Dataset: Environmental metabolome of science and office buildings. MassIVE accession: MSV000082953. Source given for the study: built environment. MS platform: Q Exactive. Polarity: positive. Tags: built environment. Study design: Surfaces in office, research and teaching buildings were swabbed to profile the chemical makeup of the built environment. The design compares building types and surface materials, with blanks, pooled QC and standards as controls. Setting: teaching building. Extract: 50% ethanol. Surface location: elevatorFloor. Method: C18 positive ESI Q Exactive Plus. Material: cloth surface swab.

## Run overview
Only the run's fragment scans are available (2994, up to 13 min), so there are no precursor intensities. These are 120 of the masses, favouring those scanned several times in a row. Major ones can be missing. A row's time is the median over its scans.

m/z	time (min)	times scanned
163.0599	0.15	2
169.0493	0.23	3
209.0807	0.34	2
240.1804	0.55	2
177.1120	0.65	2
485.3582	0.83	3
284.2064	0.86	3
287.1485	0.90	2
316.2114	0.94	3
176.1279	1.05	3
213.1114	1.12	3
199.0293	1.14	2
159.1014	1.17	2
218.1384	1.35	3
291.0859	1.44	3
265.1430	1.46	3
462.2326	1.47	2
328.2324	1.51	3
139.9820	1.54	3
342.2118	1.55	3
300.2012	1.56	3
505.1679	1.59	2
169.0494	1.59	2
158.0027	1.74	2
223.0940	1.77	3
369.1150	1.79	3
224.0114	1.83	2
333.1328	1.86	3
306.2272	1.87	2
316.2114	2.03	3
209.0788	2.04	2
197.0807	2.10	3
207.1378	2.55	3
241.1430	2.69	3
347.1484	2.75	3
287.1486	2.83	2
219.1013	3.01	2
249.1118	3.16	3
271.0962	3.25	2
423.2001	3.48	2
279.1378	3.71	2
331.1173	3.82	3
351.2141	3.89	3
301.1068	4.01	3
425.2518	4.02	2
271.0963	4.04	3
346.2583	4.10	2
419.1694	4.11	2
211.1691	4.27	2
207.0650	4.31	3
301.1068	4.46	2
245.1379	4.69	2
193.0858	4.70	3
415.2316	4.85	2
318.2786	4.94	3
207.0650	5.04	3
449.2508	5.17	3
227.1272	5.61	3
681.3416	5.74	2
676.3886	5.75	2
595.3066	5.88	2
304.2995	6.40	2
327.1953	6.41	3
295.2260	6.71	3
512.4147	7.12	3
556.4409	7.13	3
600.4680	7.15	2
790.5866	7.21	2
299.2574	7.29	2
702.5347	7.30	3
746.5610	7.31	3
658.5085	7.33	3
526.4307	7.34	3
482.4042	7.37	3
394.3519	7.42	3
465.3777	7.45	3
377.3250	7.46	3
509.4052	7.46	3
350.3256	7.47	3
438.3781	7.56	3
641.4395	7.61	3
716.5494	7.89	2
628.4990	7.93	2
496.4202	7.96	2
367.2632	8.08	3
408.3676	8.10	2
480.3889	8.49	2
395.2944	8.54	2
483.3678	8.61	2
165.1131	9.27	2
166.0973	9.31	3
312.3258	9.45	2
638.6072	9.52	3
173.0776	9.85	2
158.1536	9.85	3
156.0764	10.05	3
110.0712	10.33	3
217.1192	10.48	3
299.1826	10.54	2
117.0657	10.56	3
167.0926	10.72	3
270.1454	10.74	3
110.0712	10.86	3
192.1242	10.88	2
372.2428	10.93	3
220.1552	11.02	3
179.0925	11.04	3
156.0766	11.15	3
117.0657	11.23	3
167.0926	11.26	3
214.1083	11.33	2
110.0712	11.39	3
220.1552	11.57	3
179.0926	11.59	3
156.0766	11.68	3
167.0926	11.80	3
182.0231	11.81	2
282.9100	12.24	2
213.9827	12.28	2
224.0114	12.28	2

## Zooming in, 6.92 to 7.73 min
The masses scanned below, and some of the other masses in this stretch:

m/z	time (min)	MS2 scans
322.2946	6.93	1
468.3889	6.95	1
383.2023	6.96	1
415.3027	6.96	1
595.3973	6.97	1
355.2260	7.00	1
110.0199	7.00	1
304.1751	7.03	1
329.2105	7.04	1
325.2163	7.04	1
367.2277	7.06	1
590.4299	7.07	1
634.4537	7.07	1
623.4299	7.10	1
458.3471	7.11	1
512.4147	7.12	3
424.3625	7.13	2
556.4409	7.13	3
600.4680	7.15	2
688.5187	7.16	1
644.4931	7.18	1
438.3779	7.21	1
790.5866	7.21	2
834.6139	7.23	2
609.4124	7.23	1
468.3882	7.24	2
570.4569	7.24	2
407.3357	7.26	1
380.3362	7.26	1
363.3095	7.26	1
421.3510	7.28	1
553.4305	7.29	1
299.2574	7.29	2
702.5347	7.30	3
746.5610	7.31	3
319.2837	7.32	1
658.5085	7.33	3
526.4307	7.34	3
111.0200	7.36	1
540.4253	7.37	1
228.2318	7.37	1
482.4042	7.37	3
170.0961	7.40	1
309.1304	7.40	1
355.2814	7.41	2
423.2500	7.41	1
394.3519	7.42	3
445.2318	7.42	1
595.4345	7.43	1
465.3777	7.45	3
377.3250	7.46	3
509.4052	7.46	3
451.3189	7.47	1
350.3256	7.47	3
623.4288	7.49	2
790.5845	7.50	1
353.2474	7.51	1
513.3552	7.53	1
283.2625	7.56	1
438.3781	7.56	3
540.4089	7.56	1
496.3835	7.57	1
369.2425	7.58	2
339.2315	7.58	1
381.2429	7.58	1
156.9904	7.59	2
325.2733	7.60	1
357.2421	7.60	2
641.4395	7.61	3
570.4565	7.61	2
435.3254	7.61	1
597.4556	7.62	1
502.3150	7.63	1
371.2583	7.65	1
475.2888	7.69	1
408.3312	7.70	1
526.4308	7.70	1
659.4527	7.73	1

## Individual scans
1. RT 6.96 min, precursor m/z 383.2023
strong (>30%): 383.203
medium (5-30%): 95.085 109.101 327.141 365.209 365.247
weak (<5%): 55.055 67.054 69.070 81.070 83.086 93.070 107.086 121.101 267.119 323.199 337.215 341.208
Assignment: Mass differences fit C4H8 to 327.141. Low-mass fragments fit 121.101 C9H13+, 109.101 C8H13+, 107.086 C8H11+, 95.085 C7H11+, 93.070 C7H9+, 83.086 C6H11+, 81.070 C6H9+, 69.070 C5H9+, 67.054 C5H7+, 55.055 C4H7+. No formula scored well. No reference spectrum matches.

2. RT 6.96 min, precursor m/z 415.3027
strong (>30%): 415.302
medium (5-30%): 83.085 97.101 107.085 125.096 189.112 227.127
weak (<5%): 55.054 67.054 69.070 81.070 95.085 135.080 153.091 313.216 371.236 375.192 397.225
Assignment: Likely formula C21H44O6 ([M+Na]+, ion C21H44NaO6+). (p = 0.92). Class: Organooxygen compounds. Another ion of the same compound would help confirm this.
Annotated peaks:
m/z 55.054 C4H7+
m/z 67.054 C5H7+
m/z 69.070 C5H9+
m/z 81.070 C6H9+
m/z 83.085 C6H11+
m/z 95.085 C7H11+
m/z 97.101 C7H13+
m/z 107.085 C8H11+
m/z 125.096 C8H13O+
m/z 135.080 C9H11O+
m/z 153.091 C9H13O2+
m/z 189.112 C9H17O4+
m/z 415.302 C21H44NaO6+ (precursor)

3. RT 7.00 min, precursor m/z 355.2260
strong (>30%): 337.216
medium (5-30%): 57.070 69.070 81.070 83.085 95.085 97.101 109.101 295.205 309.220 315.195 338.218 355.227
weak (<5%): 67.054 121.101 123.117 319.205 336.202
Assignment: Composition C23H31O3+; not identified further. (p = 0.99).
Annotated peaks:
m/z 57.070 C4H9+
m/z 67.054 C5H7+
m/z 69.070 C5H9+
m/z 81.070 C6H9+
m/z 83.085 C6H11+
m/z 95.085 C7H11+
m/z 97.101 C7H13+
m/z 109.101 C8H13+
m/z 121.101 C9H13+
m/z 123.117 C9H15+
m/z 295.205 C21H27O+ (C2H4O2 lost)
m/z 309.220 C22H29O+ (CH2O2 lost)
m/z 315.195 C20H27O3+ (C3H4 lost)
m/z 319.205 C23H27O+ (2 H2O lost)
m/z 337.216 C23H29O2+ (H2O lost)
m/z 355.227 C23H31O3+ (precursor)

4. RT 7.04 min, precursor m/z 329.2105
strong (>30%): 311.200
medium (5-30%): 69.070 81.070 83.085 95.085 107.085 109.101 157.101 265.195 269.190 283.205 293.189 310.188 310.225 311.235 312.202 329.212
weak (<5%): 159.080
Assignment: Composition C21H29O3+; not identified further. (p = 0.99).
Annotated peaks:
m/z 69.070 C5H9+
m/z 81.070 C6H9+
m/z 83.085 C6H11+
m/z 95.085 C7H11+
m/z 107.085 C8H11+
m/z 109.101 C8H13+
m/z 157.101 C12H13+
m/z 159.080 C11H11O+
m/z 265.195 C20H25+ (CH2O2 + H2O lost)
m/z 269.190 C19H25O+ (C2H4O2 lost)
m/z 283.205 C20H27O+ (CH2O2 lost)
m/z 293.189 C21H25O+ (2 H2O lost)
m/z 311.200 C21H27O2+ (H2O lost)
m/z 329.212 C21H29O3+ (precursor)

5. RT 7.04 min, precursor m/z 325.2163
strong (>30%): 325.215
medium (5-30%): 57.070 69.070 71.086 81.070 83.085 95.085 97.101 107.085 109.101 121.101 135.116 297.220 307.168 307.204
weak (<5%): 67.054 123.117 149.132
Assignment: Tentative composition C22H29O2+. (p = 0.89).
Annotated peaks:
m/z 57.070 C4H9+
m/z 67.054 C5H7+
m/z 69.070 C5H9+
m/z 71.086 C5H11+
m/z 81.070 C6H9+
m/z 83.085 C6H11+
m/z 95.085 C7H11+
m/z 97.101 C7H13+
m/z 107.085 C8H11+
m/z 109.101 C8H13+
m/z 121.101 C9H13+
m/z 123.117 C9H15+
m/z 135.116 C10H15+
m/z 149.132 C11H17+
m/z 297.220 C21H29O+ (CO lost)
m/z 325.215 C22H29O2+ (precursor)

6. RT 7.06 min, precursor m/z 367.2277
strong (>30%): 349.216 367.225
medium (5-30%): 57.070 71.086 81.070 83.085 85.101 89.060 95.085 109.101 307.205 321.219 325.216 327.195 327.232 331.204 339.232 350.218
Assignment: Low-mass fragments fit 109.101 C8H13+, 95.085 C7H11+, 89.060 C4H9O2+, 85.101 C6H13+, 83.085 C6H11+, 81.070 C6H9+, 71.086 C5H11+, 57.070 C4H9+. No formula scored well. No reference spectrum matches.

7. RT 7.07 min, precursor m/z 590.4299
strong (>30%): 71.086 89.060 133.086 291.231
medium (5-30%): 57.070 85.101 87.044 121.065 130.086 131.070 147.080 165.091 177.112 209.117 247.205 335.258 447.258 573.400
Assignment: Low-mass fragments fit 133.086 C6H13O3+, 131.070 C6H11O3+, 130.086 C6H12NO2+, 121.065 C8H9O+, 89.060 C4H9O2+, 87.044 C4H7O2+, 85.101 C6H13+, 71.086 C5H11+, 57.070 C4H9+. Possible markers: 133.086 (polyethylene glycol unit), 89.060 (polyethylene glycol unit). No formula scored well. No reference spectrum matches.

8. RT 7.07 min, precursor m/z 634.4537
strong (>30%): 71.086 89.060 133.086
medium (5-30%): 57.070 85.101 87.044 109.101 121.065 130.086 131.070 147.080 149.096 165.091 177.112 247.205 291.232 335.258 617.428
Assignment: Composition C33H64NO10+; not identified further. (p = 1.00).
Annotated peaks:
m/z 57.070 C4H9+
m/z 71.086 C5H11+
m/z 85.101 C6H13+
m/z 87.044 C4H7O2+
m/z 89.060 C4H9O2+
m/z 109.101 C8H13+
m/z 121.065 C8H9O+
m/z 131.070 C6H11O3+
m/z 133.086 C6H13O3+
m/z 147.080 C10H11O+
m/z 149.096 C10H13O+
m/z 165.091 C10H13O2+
m/z 177.112 C8H17O4+
m/z 247.205 C17H27O+
m/z 291.232 C19H31O2+
m/z 335.258 C21H35O3+

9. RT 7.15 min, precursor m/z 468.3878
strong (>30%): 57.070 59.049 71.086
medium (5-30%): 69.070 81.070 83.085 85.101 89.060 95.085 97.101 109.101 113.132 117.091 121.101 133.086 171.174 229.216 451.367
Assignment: Likely formula C24H50O7 ([M+NH4]+, ion C24H54NO7+). (p = 0.96). Class: Organooxygen compounds.
Annotated peaks:
m/z 57.070 C4H9+
m/z 59.049 C3H7O+
m/z 69.070 C5H9+
m/z 71.086 C5H11+
m/z 81.070 C6H9+
m/z 83.085 C6H11+
m/z 85.101 C6H13+
m/z 95.085 C7H11+
m/z 97.101 C7H13+
m/z 109.101 C8H13+
m/z 113.132 C8H17+
m/z 117.091 C6H13O2+
m/z 121.101 C9H13+
m/z 171.174 C11H23O+
m/z 229.216 C14H29O2+
Candidates for C24H50O7 [M+NH4]+, with the chance of each:
CCCCCCCCOCC(C)OCC(C)OCC(C)OCC(C)OCCOCCO (in silico): 0.11
CCCCC(CC)COCC(C)OCC(C)OCC(C)OCC(C)OCCOCCO (in silico): 0.03
not listed: 0.86

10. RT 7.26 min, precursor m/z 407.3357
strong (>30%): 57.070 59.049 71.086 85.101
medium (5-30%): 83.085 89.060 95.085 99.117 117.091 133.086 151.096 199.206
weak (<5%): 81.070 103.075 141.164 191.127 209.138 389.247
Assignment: Likely formula C22H46O6 ([M+H]+, ion C22H47O6+). (p = 0.98). Class: Organooxygen compounds.
Annotated peaks:
m/z 57.070 C4H9+
m/z 59.049 C3H7O+
m/z 71.086 C5H11+
m/z 81.070 C6H9+
m/z 83.085 C6H11+
m/z 85.101 C6H13+
m/z 95.085 C7H11+
m/z 99.117 C7H15+
m/z 117.091 C6H13O2+
m/z 151.096 C6H15O4+
m/z 199.206 C13H27O+
Candidates for C22H46O6 [M+H]+, with the chance of each:
CCCCCCCCCCOCC(C)OCC(C)OCCOCCOCCO (in silico): 0.15
not listed: 0.85

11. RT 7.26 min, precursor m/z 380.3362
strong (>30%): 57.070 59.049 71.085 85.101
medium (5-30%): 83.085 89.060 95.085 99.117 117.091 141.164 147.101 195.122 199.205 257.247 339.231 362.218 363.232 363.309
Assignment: [M+NH4]+ of C20H42O5; a weak lead is 2-[2-[2-[2-(5-methylundecoxy)ethoxy]ethoxy]ethoxy]ethanol, CCCCCCC(C)CCCCOCCOCCOCCOCCO or something close to it. (p = 0.50). Class: Organooxygen compounds.
Annotated peaks:
m/z 57.070 C4H9+
m/z 59.049 C3H7O+
m/z 71.085 C5H11+
m/z 83.085 C6H11+
m/z 85.101 C6H13+
m/z 95.085 C7H11+
m/z 99.117 C7H15+
m/z 117.091 C6H13O2+
m/z 141.164 C10H21+
m/z 147.101 C7H15O3+
m/z 195.122 C8H19O5+
m/z 199.205 C13H27O+
m/z 363.309 C20H43O5+ (NH3 lost)

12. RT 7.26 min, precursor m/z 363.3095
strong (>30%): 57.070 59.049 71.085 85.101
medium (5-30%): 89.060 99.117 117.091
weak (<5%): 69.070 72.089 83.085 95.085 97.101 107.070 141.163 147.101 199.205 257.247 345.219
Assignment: Elutes with scan 11, and the two masses fit one molecule, C20H42O5, as [M+NH4]+ there and [M+H]+ here. That would make the ion C20H43O5+.
Annotated peaks:
m/z 57.070 C4H9+
m/z 59.049 C3H7O+
m/z 71.085 C5H11+
m/z 83.085 C6H11+
m/z 85.101 C6H13+
m/z 99.117 C7H15+
m/z 117.091 C6H13O2+
m/z 199.205 C13H27O+
Candidates for C20H42O5 [M+H]+, with the chance of each:
CCCCC(CC)COCC(C)OCC(C)OCC(C)OCC(C)O: 0.16
CCCCCCCCOCC(C)OCC(C)OCC(C)OCC(C)O: 0.14
3,6,9,12-Tetraoxatetracosan-1-ol, CCCCCCCCCCCCOCCOCCOCCOCCO: 0.07
2-[2-[2-(2-octoxypropoxy)propoxy]propoxy]propan-1-ol, CCCCCCCCOC(C)COC(C)COC(C)COC(C)CO: 0.04
CCCCC(CC)COC(C)COC(C)COC(C)COC(C)CO: 0.03
not listed: 0.56

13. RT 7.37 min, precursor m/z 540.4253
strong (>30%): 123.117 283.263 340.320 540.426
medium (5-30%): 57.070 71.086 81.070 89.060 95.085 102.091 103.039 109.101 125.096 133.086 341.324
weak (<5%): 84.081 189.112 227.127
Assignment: Composition C31H58NO6+; not identified further. (p = 0.99). Class: Fatty Acyls.
Annotated peaks:
m/z 57.070 C4H9+
m/z 71.086 C5H11+
m/z 81.070 C6H9+
m/z 84.081 C5H10N+
m/z 95.085 C7H11+
m/z 102.091 C5H12NO+
m/z 103.039 C4H7O3+
m/z 109.101 C8H13+
m/z 123.117 C9H15+
m/z 125.096 C8H13O+
m/z 189.112 C9H17O4+
m/z 227.127 C12H19O4+
m/z 283.263 C18H35O2+
m/z 340.320 C21H42NO2+
m/z 540.426 C31H58NO6+ (precursor)

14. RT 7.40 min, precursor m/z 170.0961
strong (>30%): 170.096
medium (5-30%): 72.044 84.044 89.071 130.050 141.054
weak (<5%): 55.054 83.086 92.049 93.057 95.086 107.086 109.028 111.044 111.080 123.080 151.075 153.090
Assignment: Composition C12H12N+; not identified further.

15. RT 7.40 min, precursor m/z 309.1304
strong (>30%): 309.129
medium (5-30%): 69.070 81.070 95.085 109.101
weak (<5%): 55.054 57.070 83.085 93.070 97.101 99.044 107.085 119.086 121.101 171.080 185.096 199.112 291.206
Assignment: Tentative composition C12H17N6O4+. This spectrum alone may not be enough to confirm it. (p = 0.66).
Annotated peaks:
m/z 55.054 C4H7+
m/z 57.070 C4H9+
m/z 69.070 C5H9+
m/z 81.070 C6H9+
m/z 83.085 C6H11+
m/z 93.070 C7H9+
m/z 95.085 C7H11+
m/z 97.101 C7H13+
m/z 99.044 C5H7O2+
m/z 107.085 C8H11+
m/z 109.101 C8H13+
m/z 309.129 C12H17N6O4+ (precursor)
Candidates for C12H16N6O4 [M+H]+, with the chance of each:
CNC(=O)C1OC(n2cnc3c(NC)ncnc32)C(O)C1O: 0.17
not listed: 0.83

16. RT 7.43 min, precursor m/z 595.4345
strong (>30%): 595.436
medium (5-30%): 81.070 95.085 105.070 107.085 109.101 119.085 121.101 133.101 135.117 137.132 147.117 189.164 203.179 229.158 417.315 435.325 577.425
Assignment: The ion is best explained as C38H59O5+.
Annotated peaks:
m/z 81.070 C6H9+
m/z 95.085 C7H11+
m/z 105.070 C8H9+
m/z 107.085 C8H11+
m/z 109.101 C8H13+
m/z 119.085 C9H11+
m/z 121.101 C9H13+
m/z 133.101 C10H13+
m/z 135.117 C10H15+
m/z 137.132 C10H17+
m/z 147.117 C11H15+
m/z 189.164 C14H21+
m/z 203.179 C15H23+
m/z 229.158 C16H21O+
m/z 417.315 C30H41O+
m/z 435.325 C30H43O2+
m/z 577.425 C38H57O4+ (H2O lost)
m/z 595.436 C38H59O5+ (precursor)

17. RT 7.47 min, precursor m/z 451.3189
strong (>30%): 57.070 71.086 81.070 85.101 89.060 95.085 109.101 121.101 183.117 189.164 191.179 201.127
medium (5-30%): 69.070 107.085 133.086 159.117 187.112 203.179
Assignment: Low-mass fragments fit 159.117 C12H15+, 133.086 C6H13O3+, 121.101 C9H13+, 109.101 C8H13+, 107.085 C8H11+, 95.085 C7H11+, 89.060 C4H9O2+, 85.101 C6H13+, 81.070 C6H9+, 71.086 C5H11+, 69.070 C5H9+, 57.070 C4H9+. Possible markers: 133.086 (polyethylene glycol unit), 89.060 (polyethylene glycol unit). No formula scored well. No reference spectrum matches. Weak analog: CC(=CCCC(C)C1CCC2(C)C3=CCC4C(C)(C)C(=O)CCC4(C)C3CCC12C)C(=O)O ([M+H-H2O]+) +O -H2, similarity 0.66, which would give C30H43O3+.

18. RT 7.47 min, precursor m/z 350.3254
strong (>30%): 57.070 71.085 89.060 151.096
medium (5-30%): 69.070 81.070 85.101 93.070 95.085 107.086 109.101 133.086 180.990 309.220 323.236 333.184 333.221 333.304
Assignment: [M+NH4]+ of C19H40O4; a weak lead is 2-[2-(2-tridecoxyethoxy)ethoxy]ethanol, CCCCCCCCCCCCCOCCOCCOCCO or something close to it. (p = 0.53). Class: Organooxygen compounds.
Annotated peaks:
m/z 57.070 C4H9+
m/z 69.070 C5H9+
m/z 71.085 C5H11+
m/z 81.070 C6H9+
m/z 85.101 C6H13+
m/z 93.070 C7H9+
m/z 95.085 C7H11+
m/z 107.086 C8H11+
m/z 109.101 C8H13+
m/z 151.096 C6H15O4+

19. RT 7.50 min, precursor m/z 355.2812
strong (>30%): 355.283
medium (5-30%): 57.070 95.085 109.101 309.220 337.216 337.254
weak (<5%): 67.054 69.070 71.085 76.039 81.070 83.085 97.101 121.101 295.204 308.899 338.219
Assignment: Appears at about the same time as scan 18, and together they fit one molecule, C19H40O4, as [M+NH4]+ there and [M+Na]+ here. So this ion is probably C19H40NaO4+.
Annotated peaks:
m/z 57.070 C4H9+
m/z 67.054 C5H7+
m/z 69.070 C5H9+
m/z 71.085 C5H11+
m/z 81.070 C6H9+
m/z 83.085 C6H11+
m/z 95.085 C7H11+
m/z 97.101 C7H13+
m/z 109.101 C8H13+
m/z 121.101 C9H13+
m/z 355.283 C19H40NaO4+ (precursor)

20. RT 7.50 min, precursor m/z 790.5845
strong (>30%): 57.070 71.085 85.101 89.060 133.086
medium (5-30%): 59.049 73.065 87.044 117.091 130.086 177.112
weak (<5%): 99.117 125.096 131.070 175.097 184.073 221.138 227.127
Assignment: Likely formula C39H80O14 ([M+NH4]+, ion C39H84NO14+). (p = 0.88). Class: Organooxygen compounds.
Annotated peaks:
m/z 57.070 C4H9+
m/z 59.049 C3H7O+
m/z 71.085 C5H11+
m/z 73.065 C4H9O+
m/z 85.101 C6H13+
m/z 87.044 C4H7O2+
m/z 89.060 C4H9O2+
m/z 99.117 C7H15+
m/z 117.091 C6H13O2+
m/z 125.096 C8H13O+
m/z 131.070 C6H11O3+
m/z 133.086 C6H13O3+
m/z 175.097 C8H15O4+
m/z 177.112 C8H17O4+
m/z 221.138 C10H21O5+
m/z 227.127 C12H19O4+
Candidates for C39H80O14 [M+NH4]+, with the chance of each:
CCCCCCCCCCCCCOCCOCCOCCOCCOCCOCCOCCOCCOCCOCCOCCOCCOCCO: 0.26
CC(C)CCCCCCCCCCOCCOCCOCCOCCOCCOCCOCCOCCOCCOCCOCCOCCOCCO: 0.05
not listed: 0.69

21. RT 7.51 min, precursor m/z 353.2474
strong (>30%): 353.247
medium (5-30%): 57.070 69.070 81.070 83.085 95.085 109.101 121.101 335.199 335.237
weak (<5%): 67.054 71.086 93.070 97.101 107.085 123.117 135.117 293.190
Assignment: Composition C24H33O2+; not identified further. (p = 0.99).
Annotated peaks:
m/z 57.070 C4H9+
m/z 67.054 C5H7+
m/z 69.070 C5H9+
m/z 71.086 C5H11+
m/z 81.070 C6H9+
m/z 83.085 C6H11+
m/z 93.070 C7H9+
m/z 95.085 C7H11+
m/z 97.101 C7H13+
m/z 107.085 C8H11+
m/z 109.101 C8H13+
m/z 121.101 C9H13+
m/z 123.117 C9H15+
m/z 135.117 C10H15+
m/z 293.190 C21H25O+ (C3H8O lost)
m/z 335.237 C24H31O+ (H2O lost)
m/z 353.247 C24H33O2+ (precursor)

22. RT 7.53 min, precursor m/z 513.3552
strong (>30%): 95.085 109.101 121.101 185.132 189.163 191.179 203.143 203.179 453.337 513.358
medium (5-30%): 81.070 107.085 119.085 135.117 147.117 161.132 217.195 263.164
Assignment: Best formula C32H48O5 as [M+H]+; not identified further.
Annotated peaks:
m/z 81.070 C6H9+
m/z 95.085 C7H11+
m/z 107.085 C8H11+
m/z 109.101 C8H13+
m/z 119.085 C9H11+
m/z 121.101 C9H13+
m/z 135.117 C10H15+
m/z 147.117 C11H15+
m/z 161.132 C12H17+
m/z 185.132 C14H17+
m/z 189.163 C14H21+
m/z 191.179 C14H23+
m/z 203.143 C14H19O+
m/z 203.179 C15H23+
m/z 217.195 C16H25+
m/z 263.164 C16H23O3+
m/z 453.337 C30H45O3+ (C2H4O2 lost)
m/z 513.358 C32H49O5+ (precursor)

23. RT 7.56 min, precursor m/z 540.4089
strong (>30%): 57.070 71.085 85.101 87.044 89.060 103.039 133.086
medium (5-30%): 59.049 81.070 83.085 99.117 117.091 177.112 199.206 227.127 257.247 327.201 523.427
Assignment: [M+NH4]+ of C27H54O9; a weak lead is CCCCCCCCCCCCCOCCOCCOCCOCCOCCOCCOCC(=O)O or something close to it. (p = 0.64). Class: Carboxylic acids and derivatives.
Annotated peaks:
m/z 57.070 C4H9+
m/z 59.049 C3H7O+
m/z 71.085 C5H11+
m/z 81.070 C6H9+
m/z 83.085 C6H11+
m/z 85.101 C6H13+
m/z 87.044 C4H7O2+
m/z 89.060 C4H9O2+
m/z 99.117 C7H15+
m/z 103.039 C4H7O3+
m/z 117.091 C6H13O2+
m/z 133.086 C6H13O3+
m/z 177.112 C8H17O4+
m/z 199.206 C13H27O+
m/z 227.127 C12H19O4+
m/z 257.247 C16H33O2+
m/z 327.201 C14H31O8+

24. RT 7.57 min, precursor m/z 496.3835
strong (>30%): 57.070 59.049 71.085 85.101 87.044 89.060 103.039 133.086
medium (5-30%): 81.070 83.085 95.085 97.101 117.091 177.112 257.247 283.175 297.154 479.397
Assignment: [M+NH4]+ of C25H50O8; a weak lead is CCCCCCCCCCCCCOCCOCCOCCOCCOCCOCC(=O)O or something close to it. (p = 0.56). Class: Carboxylic acids and derivatives.
Annotated peaks:
m/z 57.070 C4H9+
m/z 59.049 C3H7O+
m/z 71.085 C5H11+
m/z 81.070 C6H9+
m/z 83.085 C6H11+
m/z 85.101 C6H13+
m/z 87.044 C4H7O2+
m/z 89.060 C4H9O2+
m/z 95.085 C7H11+
m/z 97.101 C7H13+
m/z 103.039 C4H7O3+
m/z 117.091 C6H13O2+
m/z 133.086 C6H13O3+
m/z 177.112 C8H17O4+
m/z 257.247 C16H33O2+
m/z 283.175 C12H27O7+
m/z 297.154 C12H25O8+

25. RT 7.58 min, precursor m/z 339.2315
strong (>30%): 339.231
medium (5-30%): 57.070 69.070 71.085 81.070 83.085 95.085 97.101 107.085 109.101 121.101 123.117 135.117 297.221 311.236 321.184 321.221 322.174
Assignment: Composition C23H31O2+; not identified further. (p = 0.94).
Annotated peaks:
m/z 57.070 C4H9+
m/z 69.070 C5H9+
m/z 71.085 C5H11+
m/z 81.070 C6H9+
m/z 83.085 C6H11+
m/z 95.085 C7H11+
m/z 97.101 C7H13+
m/z 107.085 C8H11+
m/z 109.101 C8H13+
m/z 121.101 C9H13+
m/z 123.117 C9H15+
m/z 135.117 C10H15+
m/z 297.221 C21H29O+ (C2H2O lost)
m/z 311.236 C22H31O+ (CO lost)
m/z 321.221 C23H29O+ (H2O lost)
m/z 339.231 C23H31O2+ (precursor)

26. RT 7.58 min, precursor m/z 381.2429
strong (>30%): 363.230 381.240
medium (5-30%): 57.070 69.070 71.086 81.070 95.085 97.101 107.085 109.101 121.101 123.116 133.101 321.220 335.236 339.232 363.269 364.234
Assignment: Tentative composition C25H33O3+. (p = 0.77).
Annotated peaks:
m/z 57.070 C4H9+
m/z 69.070 C5H9+
m/z 71.086 C5H11+
m/z 81.070 C6H9+
m/z 95.085 C7H11+
m/z 97.101 C7H13+
m/z 107.085 C8H11+
m/z 109.101 C8H13+
m/z 121.101 C9H13+
m/z 123.116 C9H15+
m/z 133.101 C10H13+
m/z 321.220 C23H29O+ (C2H4O2 lost)
m/z 335.236 C24H31O+ (CH2O2 lost)
m/z 339.232 C23H31O2+ (C2H2O lost)
m/z 363.230 C25H31O2+ (H2O lost)
m/z 381.240 C25H33O3+ (precursor)

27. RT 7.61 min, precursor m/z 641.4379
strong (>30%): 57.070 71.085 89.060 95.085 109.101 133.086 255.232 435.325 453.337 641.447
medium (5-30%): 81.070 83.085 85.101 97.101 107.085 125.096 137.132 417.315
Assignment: Tentative composition C39H61O7+. This scan alone may not settle the call. (p = 0.69).
Annotated peaks:
m/z 57.070 C4H9+
m/z 71.085 C5H11+
m/z 81.070 C6H9+
m/z 83.085 C6H11+
m/z 85.101 C6H13+
m/z 95.085 C7H11+
m/z 97.101 C7H13+
m/z 107.085 C8H11+
m/z 109.101 C8H13+
m/z 125.096 C8H13O+
m/z 137.132 C10H17+
m/z 255.232 C16H31O2+
m/z 417.315 C30H41O+
m/z 435.325 C30H43O2+
m/z 453.337 C30H45O3+
m/z 641.447 C39H61O7+ (precursor)

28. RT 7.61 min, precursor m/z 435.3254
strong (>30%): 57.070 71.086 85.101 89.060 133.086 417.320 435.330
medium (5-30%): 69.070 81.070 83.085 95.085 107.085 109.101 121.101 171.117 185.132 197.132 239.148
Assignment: Low-mass fragments fit 171.117 C13H15+, 133.086 C6H13O3+, 121.101 C9H13+, 109.101 C8H13+, 107.085 C8H11+, 95.085 C7H11+, 89.060 C4H9O2+, 85.101 C6H13+, 83.085 C6H11+, 81.070 C6H9+, 71.086 C5H11+, 69.070 C5H9+, 57.070 C4H9+. Possible markers: 133.086 (polyethylene glycol unit), 89.060 (polyethylene glycol unit). No formula scored well. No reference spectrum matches.

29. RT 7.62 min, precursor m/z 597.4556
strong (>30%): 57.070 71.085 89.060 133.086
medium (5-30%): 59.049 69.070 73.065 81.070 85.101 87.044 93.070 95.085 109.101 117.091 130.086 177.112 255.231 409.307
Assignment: Likely formula C31H64O10 ([M+H]+, ion C31H65O10+). (p = 0.80). Class: Organooxygen compounds.
Annotated peaks:
m/z 57.070 C4H9+
m/z 59.049 C3H7O+
m/z 69.070 C5H9+
m/z 71.085 C5H11+
m/z 73.065 C4H9O+
m/z 81.070 C6H9+
m/z 85.101 C6H13+
m/z 87.044 C4H7O2+
m/z 89.060 C4H9O2+
m/z 93.070 C7H9+
m/z 95.085 C7H11+
m/z 109.101 C8H13+
m/z 117.091 C6H13O2+
m/z 133.086 C6H13O3+
m/z 177.112 C8H17O4+
m/z 255.231 C16H31O2+
Candidates for C31H64O10 [M+H]+, with the chance of each:
CCCCCCCCCCCCCOCCOCCOCCOCCOCCOCCOCCOCCOCCO: 0.29
CC(C)CCCCCCCCCCOCCOCCOCCOCCOCCOCCOCCOCCOCCO: 0.05
not listed: 0.66

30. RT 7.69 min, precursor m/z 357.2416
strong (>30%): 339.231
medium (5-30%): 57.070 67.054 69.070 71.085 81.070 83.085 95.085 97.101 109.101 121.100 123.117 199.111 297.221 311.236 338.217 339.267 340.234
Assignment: Composition C23H33O3+; not identified further. (p = 1.00).
Annotated peaks:
m/z 57.070 C4H9+
m/z 67.054 C5H7+
m/z 69.070 C5H9+
m/z 71.085 C5H11+
m/z 81.070 C6H9+
m/z 83.085 C6H11+
m/z 95.085 C7H11+
m/z 97.101 C7H13+
m/z 109.101 C8H13+
m/z 121.100 C9H13+
m/z 123.117 C9H15+
m/z 199.111 C14H15O+
m/z 297.221 C21H29O+ (C2H4O2 lost)
m/z 311.236 C22H31O+ (CH2O2 lost)
m/z 339.231 C23H31O2+ (H2O lost)

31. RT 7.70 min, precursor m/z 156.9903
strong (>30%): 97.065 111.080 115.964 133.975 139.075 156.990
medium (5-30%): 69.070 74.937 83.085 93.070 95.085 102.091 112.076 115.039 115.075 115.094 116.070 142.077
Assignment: Likely inorganic or metal-containing ion. This scan alone may not settle the call. (p = 0.78)

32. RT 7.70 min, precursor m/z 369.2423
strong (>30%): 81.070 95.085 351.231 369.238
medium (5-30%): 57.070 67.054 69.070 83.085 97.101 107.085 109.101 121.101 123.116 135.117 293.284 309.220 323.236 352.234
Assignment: Tentative composition C24H33O3+. (p = 0.83).
Annotated peaks:
m/z 57.070 C4H9+
m/z 67.054 C5H7+
m/z 69.070 C5H9+
m/z 81.070 C6H9+
m/z 83.085 C6H11+
m/z 95.085 C7H11+
m/z 97.101 C7H13+
m/z 107.085 C8H11+
m/z 109.101 C8H13+
m/z 121.101 C9H13+
m/z 123.116 C9H15+
m/z 135.117 C10H15+
m/z 323.236 C23H31O+ (CH2O2 lost)
m/z 351.231 C24H31O2+ (H2O lost)
m/z 369.238 C24H33O3+ (precursor)

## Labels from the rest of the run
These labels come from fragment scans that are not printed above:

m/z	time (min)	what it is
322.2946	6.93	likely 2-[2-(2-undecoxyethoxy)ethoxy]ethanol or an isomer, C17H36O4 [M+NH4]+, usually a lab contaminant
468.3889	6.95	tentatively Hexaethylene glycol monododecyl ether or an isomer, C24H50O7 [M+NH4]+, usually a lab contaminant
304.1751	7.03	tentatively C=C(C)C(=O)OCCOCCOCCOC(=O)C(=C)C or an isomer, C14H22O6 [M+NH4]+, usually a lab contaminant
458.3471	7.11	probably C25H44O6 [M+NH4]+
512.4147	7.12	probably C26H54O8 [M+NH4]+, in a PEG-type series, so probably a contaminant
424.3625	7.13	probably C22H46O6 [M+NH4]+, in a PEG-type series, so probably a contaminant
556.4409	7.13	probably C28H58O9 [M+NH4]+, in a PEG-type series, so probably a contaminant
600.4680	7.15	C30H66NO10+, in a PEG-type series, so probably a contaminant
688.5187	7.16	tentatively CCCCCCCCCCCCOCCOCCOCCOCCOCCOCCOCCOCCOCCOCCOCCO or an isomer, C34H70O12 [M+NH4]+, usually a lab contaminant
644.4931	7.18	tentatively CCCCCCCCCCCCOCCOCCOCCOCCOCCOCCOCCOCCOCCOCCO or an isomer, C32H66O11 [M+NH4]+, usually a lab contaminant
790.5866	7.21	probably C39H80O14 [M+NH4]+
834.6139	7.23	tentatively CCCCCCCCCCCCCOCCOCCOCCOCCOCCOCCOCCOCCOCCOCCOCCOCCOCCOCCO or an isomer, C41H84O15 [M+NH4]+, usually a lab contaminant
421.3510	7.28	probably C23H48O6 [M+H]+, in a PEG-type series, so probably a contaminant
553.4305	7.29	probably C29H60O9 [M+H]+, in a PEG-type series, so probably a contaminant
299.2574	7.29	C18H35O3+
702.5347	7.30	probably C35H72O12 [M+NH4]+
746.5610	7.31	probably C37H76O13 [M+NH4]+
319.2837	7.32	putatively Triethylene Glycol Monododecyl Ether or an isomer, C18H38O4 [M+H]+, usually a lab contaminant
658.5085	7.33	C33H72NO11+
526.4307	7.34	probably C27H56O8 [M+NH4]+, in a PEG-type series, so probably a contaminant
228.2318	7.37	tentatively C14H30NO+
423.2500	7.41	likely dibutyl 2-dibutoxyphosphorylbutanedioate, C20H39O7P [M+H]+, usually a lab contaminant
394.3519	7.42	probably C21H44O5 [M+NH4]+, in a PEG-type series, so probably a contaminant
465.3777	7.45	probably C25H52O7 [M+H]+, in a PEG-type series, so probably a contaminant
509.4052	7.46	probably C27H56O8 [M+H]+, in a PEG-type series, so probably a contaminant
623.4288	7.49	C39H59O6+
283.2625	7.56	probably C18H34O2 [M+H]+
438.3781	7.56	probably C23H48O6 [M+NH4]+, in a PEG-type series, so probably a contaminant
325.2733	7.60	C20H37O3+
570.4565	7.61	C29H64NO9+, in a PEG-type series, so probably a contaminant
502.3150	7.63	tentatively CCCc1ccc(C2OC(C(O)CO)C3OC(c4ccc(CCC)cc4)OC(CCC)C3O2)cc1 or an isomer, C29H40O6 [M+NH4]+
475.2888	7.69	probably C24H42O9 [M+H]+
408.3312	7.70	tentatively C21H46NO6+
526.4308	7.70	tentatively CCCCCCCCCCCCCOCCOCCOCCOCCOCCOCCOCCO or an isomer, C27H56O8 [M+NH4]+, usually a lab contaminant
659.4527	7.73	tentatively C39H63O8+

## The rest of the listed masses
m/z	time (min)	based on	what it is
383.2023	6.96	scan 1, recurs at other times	no label (perhaps background, or a peak's tail)
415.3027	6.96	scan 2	probably C21H44O6 [M+Na]+
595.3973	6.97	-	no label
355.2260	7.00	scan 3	C23H31O3+
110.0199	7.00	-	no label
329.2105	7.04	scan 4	C21H29O3+
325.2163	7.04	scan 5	tentatively C22H29O2+
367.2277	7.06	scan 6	no label
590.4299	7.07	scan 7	no label
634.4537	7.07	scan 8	C33H64NO10+
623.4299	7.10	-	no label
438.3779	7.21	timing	probably [M+NH4]+ of the molecule that gives 421.3510 (C23H48O6), in a PEG-type series, so probably a contaminant
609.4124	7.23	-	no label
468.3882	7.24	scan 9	probably C24H50O7 [M+NH4]+, in a PEG-type series, so probably a contaminant
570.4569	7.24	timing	probably [M+NH4]+ of the molecule that gives 553.4305 (C29H60O9), in a PEG-type series, so probably a contaminant
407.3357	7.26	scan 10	probably C22H46O6 [M+H]+
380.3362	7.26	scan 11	tentatively 2-[2-[2-[2-(5-methylundecoxy)ethoxy]ethoxy]ethoxy]ethanol or an isomer, C20H42O5 [M+NH4]+, usually a lab contaminant
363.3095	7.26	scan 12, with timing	probably [M+H]+ of the molecule that gives 380.3362 (C20H42O5), usually a lab contaminant
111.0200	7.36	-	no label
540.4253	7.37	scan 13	C31H58NO6+
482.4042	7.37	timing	probably [M+NH4]+ of the molecule that gives 465.3777 (C25H52O7), in a PEG-type series, so probably a contaminant
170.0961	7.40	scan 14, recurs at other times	probably C12H12N+ (perhaps background, or a peak's tail)
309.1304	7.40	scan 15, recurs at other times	tentatively C12H17N6O4+ (perhaps background, or a peak's tail)
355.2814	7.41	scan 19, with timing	probably [M+Na]+ of the molecule that gives 350.3256 (tentatively 2-[2-(2-tridecoxyethoxy)ethoxy]ethanol or an isomer), usually a lab contaminant
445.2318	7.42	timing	probably [M+Na]+ of the molecule that gives 423.2500 (likely dibutyl 2-dibutoxyphosphorylbutanedioate), usually a lab contaminant
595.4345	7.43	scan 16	C38H59O5+
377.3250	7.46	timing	probably [M+H]+ of the molecule that gives 394.3519 (C21H44O5), in a PEG-type series, so probably a contaminant
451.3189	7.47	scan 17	no label
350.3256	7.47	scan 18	tentatively 2-[2-(2-tridecoxyethoxy)ethoxy]ethanol or an isomer, C19H40O4 [M+NH4]+, usually a lab contaminant
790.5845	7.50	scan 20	probably C39H80O14 [M+NH4]+
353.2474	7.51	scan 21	C24H33O2+
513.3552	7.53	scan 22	probably C32H48O5 [M+H]+
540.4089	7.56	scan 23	tentatively CCCCCCCCCCCCCOCCOCCOCCOCCOCCOCCOCC(=O)O or an isomer, C27H54O9 [M+NH4]+, usually a lab contaminant
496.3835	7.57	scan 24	tentatively CCCCCCCCCCCCCOCCOCCOCCOCCOCCOCC(=O)O or an isomer, C25H50O8 [M+NH4]+, usually a lab contaminant
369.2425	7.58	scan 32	tentatively C24H33O3+
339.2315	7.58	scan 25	C23H31O2+
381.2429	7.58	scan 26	tentatively C25H33O3+
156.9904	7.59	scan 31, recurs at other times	probably an inorganic or metal-containing ion (perhaps background, or a peak's tail)
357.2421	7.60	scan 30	C23H33O3+
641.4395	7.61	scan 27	tentatively C39H61O7+
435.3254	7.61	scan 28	no label
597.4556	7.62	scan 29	probably C31H64O10 [M+H]+, in a PEG-type series, so probably a contaminant
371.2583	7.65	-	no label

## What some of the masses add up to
- At 7.26 min, 2 masses probably come from one molecule, tentatively 2-[2-[2-[2-(5-methylundecoxy)ethoxy]ethoxy]ethoxy]ethanol or an isomer (C20H42O5), usually a lab contaminant: 380.3362 [M+NH4]+ and 363.3095 [M+H]+.
- At 7.28 min, 2 masses probably come from one molecule, C23H48O6, in a PEG-type series, so probably a contaminant: 421.3510 [M+H]+ and 438.3779 [M+NH4]+.
- At 7.29 min, 2 masses probably come from one molecule, C29H60O9, in a PEG-type series, so probably a contaminant: 553.4305 [M+H]+ and 570.4569 [M+NH4]+.
- At 7.41 min, 2 masses probably come from one molecule, likely dibutyl 2-dibutoxyphosphorylbutanedioate (C20H39O7P), usually a lab contaminant: 423.2500 [M+H]+ and 445.2318 [M+Na]+.
- At 7.42 min, 2 masses probably come from one molecule, C21H44O5, in a PEG-type series, so probably a contaminant: 394.3519 [M+NH4]+ and 377.3250 [M+H]+.
- At 7.45 min, 2 masses probably come from one molecule, C25H52O7, in a PEG-type series, so probably a contaminant: 465.3777 [M+H]+ and 482.4042 [M+NH4]+.
- At 7.47 min, 2 masses probably come from one molecule, tentatively 2-[2-(2-tridecoxyethoxy)ethoxy]ethanol or an isomer (C19H40O4), usually a lab contaminant: 350.3256 [M+NH4]+ and 355.2814 [M+Na]+.